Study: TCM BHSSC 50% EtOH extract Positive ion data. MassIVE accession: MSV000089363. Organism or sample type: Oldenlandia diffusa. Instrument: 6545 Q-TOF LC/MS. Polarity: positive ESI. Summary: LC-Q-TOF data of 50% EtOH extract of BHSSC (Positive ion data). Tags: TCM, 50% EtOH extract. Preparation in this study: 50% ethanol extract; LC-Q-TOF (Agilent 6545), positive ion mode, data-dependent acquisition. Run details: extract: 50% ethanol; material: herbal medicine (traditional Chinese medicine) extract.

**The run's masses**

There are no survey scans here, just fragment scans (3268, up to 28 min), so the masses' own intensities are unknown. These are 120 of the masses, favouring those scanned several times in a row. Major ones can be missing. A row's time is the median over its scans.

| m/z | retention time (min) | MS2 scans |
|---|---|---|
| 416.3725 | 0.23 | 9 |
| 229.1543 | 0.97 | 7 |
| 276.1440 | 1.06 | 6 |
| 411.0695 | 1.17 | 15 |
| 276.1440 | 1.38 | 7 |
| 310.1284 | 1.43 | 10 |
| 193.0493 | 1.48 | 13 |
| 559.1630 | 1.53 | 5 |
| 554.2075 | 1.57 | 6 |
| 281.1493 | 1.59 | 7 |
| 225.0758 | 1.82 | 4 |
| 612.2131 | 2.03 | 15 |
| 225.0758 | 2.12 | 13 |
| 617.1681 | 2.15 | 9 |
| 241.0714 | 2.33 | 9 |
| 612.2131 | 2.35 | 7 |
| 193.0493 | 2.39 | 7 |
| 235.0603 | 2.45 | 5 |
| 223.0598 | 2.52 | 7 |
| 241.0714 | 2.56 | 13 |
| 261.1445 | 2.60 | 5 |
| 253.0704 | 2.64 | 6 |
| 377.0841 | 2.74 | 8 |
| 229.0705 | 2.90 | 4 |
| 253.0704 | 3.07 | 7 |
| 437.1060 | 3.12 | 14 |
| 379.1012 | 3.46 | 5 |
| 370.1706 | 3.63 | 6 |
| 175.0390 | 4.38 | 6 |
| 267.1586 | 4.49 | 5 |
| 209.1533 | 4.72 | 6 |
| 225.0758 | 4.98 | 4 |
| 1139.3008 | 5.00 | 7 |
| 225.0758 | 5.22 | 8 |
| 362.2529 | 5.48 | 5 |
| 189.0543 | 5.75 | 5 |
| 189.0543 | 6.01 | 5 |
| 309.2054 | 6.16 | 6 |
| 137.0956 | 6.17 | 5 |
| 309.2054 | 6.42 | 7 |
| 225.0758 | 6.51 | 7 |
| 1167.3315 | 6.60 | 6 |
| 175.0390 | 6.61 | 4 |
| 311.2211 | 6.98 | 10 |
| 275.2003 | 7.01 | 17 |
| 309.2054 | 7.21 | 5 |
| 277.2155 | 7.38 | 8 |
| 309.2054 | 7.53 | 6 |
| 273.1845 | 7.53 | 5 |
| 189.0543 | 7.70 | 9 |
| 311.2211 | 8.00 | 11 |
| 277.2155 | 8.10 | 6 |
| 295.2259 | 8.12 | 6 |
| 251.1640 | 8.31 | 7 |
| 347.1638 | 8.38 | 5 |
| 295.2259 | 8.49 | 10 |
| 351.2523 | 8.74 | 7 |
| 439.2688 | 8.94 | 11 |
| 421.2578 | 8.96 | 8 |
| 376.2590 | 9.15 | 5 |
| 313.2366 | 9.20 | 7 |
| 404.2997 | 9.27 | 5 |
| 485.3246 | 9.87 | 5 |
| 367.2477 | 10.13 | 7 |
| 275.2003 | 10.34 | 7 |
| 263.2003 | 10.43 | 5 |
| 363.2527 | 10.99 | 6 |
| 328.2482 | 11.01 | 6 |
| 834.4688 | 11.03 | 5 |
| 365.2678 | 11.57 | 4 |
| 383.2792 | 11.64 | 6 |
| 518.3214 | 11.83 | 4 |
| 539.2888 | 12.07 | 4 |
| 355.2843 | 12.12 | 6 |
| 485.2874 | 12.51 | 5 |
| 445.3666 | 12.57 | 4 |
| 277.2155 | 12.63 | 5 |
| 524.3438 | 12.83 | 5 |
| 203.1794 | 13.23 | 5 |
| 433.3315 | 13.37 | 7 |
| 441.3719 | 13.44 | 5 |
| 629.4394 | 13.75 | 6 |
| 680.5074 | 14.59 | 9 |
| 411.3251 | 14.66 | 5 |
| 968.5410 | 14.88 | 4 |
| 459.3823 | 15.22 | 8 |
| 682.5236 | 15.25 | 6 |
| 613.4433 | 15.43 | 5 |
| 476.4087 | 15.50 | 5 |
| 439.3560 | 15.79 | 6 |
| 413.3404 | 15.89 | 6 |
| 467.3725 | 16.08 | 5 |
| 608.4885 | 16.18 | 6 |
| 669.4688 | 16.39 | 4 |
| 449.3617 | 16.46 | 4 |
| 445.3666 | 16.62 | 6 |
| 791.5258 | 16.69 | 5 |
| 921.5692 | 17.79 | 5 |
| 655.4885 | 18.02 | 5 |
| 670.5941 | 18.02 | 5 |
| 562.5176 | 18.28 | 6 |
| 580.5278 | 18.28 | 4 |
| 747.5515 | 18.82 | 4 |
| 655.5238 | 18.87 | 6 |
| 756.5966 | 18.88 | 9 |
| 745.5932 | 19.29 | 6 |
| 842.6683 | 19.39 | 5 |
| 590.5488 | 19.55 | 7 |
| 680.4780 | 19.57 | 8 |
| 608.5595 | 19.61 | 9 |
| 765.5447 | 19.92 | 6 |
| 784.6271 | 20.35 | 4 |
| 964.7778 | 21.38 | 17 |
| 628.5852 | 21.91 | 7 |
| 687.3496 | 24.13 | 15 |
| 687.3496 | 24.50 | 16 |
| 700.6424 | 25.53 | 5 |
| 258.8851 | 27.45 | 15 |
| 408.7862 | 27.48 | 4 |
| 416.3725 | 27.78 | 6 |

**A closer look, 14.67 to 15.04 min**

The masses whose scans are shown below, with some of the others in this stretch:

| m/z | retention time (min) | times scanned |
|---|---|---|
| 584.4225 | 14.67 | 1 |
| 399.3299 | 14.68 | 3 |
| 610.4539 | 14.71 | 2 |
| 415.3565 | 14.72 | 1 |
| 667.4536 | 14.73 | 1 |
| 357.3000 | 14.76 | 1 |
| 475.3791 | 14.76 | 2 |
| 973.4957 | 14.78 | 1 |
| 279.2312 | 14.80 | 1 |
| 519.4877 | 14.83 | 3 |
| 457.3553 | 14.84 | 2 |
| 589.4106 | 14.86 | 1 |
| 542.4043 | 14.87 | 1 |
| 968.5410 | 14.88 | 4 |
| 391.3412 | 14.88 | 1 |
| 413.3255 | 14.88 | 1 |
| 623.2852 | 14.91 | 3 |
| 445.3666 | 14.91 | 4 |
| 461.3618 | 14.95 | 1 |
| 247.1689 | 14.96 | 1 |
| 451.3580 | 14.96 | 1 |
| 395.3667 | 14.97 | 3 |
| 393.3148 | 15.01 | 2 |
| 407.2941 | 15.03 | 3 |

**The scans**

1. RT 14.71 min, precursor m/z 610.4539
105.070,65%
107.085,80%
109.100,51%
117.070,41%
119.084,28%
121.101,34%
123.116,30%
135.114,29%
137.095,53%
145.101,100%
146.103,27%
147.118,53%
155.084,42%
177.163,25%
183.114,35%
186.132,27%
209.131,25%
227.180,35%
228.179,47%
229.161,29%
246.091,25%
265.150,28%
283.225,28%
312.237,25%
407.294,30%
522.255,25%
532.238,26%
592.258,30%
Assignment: Fragments with one fitting formula: 155.084 C12H11+, 123.116 C9H15+, 109.100 C8H13+, 107.085 C8H11+.

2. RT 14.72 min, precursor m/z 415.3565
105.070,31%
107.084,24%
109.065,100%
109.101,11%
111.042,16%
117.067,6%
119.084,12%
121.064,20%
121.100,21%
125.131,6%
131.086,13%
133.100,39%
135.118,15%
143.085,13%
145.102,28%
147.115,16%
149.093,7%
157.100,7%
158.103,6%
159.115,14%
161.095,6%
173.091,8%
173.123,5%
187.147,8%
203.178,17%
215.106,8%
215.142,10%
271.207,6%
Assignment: Ion C28H47O2+, likely [M+H]+ of C28H46O2; structure open. (p = 0.79).
Ranked candidates for C28H46O2 [M+H]+: CC(C)C(C)CCC(C)C1CCC2C3CCC4CC(=O)C=CC4(C)C3C(O)CC12C 19%; Cholesterol Formate, CC(C)CCCC(C)C1CCC2C3CC=C4CC(OC=O)CCC4(C)C3CCC12C 13%; C=C1C(=CC=C2CCCC3(C)C2CCC3C(C)CCC(C)C(C)C)CC(O)CC1O 11%; none of these 57%
Peaks: 215.142 C15H19O+; 203.178 C15H23+; 187.147 C14H19+; 161.095 C11H13O+; 159.115 C12H15+; 157.100 C12H13+; 147.115 C11H15+; 143.085 C11H11+; 125.131 C9H17+; 121.064 C8H9O+; 119.084 C9H11+; 109.101 C8H13+; 109.065 C7H9O+; 107.084 C8H11+; 105.070 C8H9+

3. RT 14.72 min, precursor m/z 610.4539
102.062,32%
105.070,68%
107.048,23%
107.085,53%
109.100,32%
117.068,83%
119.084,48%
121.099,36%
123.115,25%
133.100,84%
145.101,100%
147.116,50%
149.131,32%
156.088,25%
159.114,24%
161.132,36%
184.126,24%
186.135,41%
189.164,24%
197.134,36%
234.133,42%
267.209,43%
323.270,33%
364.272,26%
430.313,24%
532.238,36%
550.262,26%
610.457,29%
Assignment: Fragments with one fitting formula: 161.132 C12H17+, 149.131 C11H17+, 147.116 C11H15+, 145.101 C11H13+, 107.085 C8H11+, 105.070 C8H9+.

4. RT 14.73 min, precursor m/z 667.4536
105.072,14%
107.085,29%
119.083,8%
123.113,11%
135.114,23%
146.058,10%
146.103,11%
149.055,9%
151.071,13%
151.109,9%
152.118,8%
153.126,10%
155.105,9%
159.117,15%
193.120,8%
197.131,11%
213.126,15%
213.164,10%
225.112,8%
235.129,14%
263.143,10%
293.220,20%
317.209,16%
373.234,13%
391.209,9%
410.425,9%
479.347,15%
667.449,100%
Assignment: Fragments with one fitting formula: 152.118 C8H14N3+, 107.085 C8H11+.

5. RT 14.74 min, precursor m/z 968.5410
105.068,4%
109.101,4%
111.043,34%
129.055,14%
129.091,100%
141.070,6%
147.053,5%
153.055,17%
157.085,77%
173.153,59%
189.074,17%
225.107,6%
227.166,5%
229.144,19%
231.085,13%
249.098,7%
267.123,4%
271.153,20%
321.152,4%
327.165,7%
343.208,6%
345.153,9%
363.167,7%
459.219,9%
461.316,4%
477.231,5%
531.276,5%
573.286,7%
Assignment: Fragments with one fitting formula: 173.153 C10H21O2+, 157.085 C8H13O3+, 141.070 C11H9+, 129.091 C7H13O2+, 111.043 C6H7O2+.

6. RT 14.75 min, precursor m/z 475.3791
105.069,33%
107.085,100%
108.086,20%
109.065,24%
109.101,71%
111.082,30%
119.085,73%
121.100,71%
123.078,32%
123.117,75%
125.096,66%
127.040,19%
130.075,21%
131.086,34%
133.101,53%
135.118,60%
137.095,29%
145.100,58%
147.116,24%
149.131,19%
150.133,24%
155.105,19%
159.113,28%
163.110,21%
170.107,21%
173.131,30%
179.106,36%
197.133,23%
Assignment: Fragments with one fitting formula: 173.131 C13H17+, 149.131 C11H17+, 147.116 C11H15+, 145.100 C11H13+, 123.117 C9H15+, 119.085 C9H11+, 109.101 C8H13+, 107.085 C8H11+, 105.069 C8H9+.

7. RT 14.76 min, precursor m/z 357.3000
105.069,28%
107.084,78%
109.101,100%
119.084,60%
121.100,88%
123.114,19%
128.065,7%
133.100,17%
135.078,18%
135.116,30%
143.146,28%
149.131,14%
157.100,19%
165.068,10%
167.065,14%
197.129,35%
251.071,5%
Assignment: Best ion formula, uncertain: C21H41O4+. (p = 0.71).
Peaks: 157.100 C12H13+; 149.131 C11H17+; 135.116 C10H15+; 119.084 C9H11+; 109.101 C8H13+; 107.084 C8H11+; 105.069 C8H9+

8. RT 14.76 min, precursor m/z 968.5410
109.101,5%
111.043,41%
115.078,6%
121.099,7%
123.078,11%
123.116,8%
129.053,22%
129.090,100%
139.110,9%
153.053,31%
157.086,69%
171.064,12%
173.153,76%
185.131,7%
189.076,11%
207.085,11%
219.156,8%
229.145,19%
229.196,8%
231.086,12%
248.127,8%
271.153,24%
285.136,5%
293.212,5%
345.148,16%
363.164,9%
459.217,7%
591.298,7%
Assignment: Fragments with one fitting formula: 173.153 C10H21O2+, 171.064 C8H11O4+, 157.086 C8H13O3+, 129.090 C7H13O2+, 123.116 C9H15+.

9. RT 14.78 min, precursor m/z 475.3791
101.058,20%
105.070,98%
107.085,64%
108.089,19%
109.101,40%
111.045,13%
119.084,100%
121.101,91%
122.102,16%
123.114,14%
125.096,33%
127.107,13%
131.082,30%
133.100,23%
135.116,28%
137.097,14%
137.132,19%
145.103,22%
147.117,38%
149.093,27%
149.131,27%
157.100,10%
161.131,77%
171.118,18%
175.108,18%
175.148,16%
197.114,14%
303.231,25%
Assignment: Best ion formula, uncertain: C30H51O4+. The call may need more than this one scan. (p = 0.65).
Peaks: 303.231 C20H31O2+ (C10H20O2 lost); 175.148 C13H19+; 161.131 C12H17+; 157.100 C12H13+; 149.131 C11H17+; 147.117 C11H15+; 137.132 C10H17+; 135.116 C10H15+; 125.096 C8H13O+; 119.084 C9H11+; 109.101 C8H13+; 107.085 C8H11+; 105.070 C8H9+

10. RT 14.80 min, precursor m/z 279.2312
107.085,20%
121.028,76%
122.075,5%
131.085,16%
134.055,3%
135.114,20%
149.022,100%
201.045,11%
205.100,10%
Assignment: Best ion formula, uncertain: C18H31O2+. Some main peaks are unassigned, so the spectrum may be mixed.

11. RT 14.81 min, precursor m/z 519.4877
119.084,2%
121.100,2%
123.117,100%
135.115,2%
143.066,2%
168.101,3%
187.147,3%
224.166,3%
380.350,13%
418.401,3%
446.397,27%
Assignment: Ion C33H63N2O2+, likely [M+H]+ of C33H62N2O2; structure open. (p = 0.76).
Ranked candidates for C33H62N2O2 [M+H]+: CCCCCCCCCCCCCCCCCCCCC1CC(=O)N(C2CC(C)(C)NC(C)(C)C2)C1=O (in silico) 19%; none of these 81%
Peaks: 446.397 C29H52NO2+ (C4H11N lost); 380.350 C24H46NO2+ (C9H17N lost); 123.117 C9H15+

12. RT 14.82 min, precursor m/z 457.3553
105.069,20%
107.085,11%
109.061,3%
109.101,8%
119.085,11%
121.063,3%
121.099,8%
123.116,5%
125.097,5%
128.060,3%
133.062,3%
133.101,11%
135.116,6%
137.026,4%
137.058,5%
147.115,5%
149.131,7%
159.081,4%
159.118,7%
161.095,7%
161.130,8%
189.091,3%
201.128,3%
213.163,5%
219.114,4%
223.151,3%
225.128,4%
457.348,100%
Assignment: Fragments with one fitting formula: 149.131 C11H17+, 135.116 C10H15+, 123.116 C9H15+, 119.085 C9H11+, 109.101 C8H13+, 107.085 C8H11+, 105.069 C8H9+.

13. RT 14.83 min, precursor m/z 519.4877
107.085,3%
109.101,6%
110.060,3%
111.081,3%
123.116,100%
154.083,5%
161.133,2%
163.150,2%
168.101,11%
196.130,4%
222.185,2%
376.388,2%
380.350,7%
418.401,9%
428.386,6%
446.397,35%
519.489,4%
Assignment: Ion C33H63N2O2+, likely [M+H]+ of C33H62N2O2; structure open. (p = 0.73).
Ranked candidates for C33H62N2O2 [M+H]+: CCCCCCCCCCCCCCCCCCCCC1CC(=O)N(C2CC(C)(C)NC(C)(C)C2)C1=O (in silico) 19%; none of these 81%
Peaks: 519.489 C33H63N2O2+ (precursor); 446.397 C29H52NO2+ (C4H11N lost); 418.401 C28H52NO+ (C5H11NO lost); 380.350 C24H46NO2+ (C9H17N lost); 168.101 C9H14NO2+; 123.116 C9H15+; 109.101 C8H13+

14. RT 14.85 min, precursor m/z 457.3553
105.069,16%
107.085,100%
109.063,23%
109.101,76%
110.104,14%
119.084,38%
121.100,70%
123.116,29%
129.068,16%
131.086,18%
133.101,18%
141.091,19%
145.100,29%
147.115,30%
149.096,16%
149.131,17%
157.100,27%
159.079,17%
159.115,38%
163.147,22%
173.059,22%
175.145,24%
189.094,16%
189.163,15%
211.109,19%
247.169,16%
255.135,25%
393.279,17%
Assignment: Fragments with one fitting formula: 159.115 C12H15+, 157.100 C12H13+, 145.100 C11H13+, 141.091 C8H13O2+, 123.116 C9H15+, 109.101 C8H13+, 107.085 C8H11+.

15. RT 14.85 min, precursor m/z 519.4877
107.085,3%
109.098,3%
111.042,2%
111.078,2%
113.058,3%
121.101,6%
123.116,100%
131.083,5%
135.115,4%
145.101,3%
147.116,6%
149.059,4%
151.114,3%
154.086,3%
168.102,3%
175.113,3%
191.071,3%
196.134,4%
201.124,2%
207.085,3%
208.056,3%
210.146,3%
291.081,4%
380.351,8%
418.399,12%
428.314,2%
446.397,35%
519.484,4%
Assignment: Fragments with one fitting formula: 147.116 C11H15+, 123.116 C9H15+. Ranked ion formulas (unconfirmed): C33H63N2O2+, score 0.47.

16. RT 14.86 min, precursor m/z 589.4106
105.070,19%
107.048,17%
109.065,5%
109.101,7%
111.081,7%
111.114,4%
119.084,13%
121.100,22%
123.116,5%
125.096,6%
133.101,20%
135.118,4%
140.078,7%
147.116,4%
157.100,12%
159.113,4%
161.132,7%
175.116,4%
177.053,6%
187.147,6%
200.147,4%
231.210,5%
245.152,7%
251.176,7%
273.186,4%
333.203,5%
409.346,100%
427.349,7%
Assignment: Losses from the precursor: C6H12O6 to 409.346. Fragments with one fitting formula: 157.100 C12H13+, 125.096 C8H13O+, 109.101 C8H13+, 109.065 C7H9O+, 105.070 C8H9+.

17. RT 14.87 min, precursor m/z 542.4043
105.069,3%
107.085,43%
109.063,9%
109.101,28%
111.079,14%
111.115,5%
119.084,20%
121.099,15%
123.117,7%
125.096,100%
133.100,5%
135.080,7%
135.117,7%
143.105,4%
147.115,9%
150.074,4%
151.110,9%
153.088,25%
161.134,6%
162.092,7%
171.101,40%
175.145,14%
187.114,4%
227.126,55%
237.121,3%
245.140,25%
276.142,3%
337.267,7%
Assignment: Best ion formula, uncertain: C30H56NO7+. (p = 0.85).
Peaks: 245.140 C15H19NO2+•; 227.126 C12H19O4+; 171.101 C9H15O3+; 151.110 C10H15O+; 143.105 C8H15O2+; 135.117 C10H15+; 135.080 C9H11O+; 125.096 C8H13O+; 111.079 C7H11O+; 109.101 C8H13+; 107.085 C8H11+

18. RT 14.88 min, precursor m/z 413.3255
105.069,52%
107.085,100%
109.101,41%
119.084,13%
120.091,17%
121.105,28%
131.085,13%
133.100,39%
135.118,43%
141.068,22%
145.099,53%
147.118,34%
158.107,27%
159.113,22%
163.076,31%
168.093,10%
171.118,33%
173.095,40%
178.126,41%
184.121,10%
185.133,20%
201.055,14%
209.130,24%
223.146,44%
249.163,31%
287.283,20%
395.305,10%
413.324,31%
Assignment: Best ion formula, uncertain: C24H45O5+.

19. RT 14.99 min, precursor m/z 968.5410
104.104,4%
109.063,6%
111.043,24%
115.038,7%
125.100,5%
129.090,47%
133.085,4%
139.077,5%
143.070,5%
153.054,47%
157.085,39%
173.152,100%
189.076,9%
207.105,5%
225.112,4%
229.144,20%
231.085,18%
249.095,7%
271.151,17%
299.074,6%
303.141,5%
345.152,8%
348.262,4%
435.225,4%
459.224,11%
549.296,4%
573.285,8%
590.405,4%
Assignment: Fragments with one fitting formula: 157.085 C8H13O3+, 153.054 C8H9O3+, 129.090 C7H13O2+, 115.038 C5H7O3+.

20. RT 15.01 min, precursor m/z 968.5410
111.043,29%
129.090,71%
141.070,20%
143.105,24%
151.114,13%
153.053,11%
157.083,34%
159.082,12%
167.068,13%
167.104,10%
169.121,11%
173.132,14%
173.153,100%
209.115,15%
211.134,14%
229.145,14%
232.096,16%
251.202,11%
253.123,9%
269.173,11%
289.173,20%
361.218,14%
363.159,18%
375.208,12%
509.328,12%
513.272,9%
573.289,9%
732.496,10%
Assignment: Fragments with one fitting formula: 173.153 C10H21O2+, 129.090 C7H13O2+.

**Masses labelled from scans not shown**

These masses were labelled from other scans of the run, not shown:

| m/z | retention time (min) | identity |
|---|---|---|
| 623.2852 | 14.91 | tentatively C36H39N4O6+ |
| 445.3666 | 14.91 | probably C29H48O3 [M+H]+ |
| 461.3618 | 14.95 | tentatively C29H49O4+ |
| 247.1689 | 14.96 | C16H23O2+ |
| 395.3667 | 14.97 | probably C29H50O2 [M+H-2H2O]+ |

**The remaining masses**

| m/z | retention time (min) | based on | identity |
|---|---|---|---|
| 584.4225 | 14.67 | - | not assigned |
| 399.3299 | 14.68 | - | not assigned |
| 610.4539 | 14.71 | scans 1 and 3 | not assigned |
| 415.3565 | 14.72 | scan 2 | probably C28H46O2 [M+H]+ |
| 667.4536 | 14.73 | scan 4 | not assigned |
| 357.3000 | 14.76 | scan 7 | tentatively C21H41O4+ |
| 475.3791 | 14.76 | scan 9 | tentatively C30H51O4+ |
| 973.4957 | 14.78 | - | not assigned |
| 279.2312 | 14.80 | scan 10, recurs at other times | tentatively C18H31O2+ (the spectrum may be mixed) (perhaps background, or a peak's tail) |
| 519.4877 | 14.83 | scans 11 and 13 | probably C33H62N2O2 [M+H]+ |
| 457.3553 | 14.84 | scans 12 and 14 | not assigned |
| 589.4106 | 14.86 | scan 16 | not assigned |
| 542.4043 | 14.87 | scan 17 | tentatively C30H56NO7+ |
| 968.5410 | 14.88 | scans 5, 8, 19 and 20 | not assigned |
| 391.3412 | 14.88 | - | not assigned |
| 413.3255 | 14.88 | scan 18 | tentatively C24H45O5+ |
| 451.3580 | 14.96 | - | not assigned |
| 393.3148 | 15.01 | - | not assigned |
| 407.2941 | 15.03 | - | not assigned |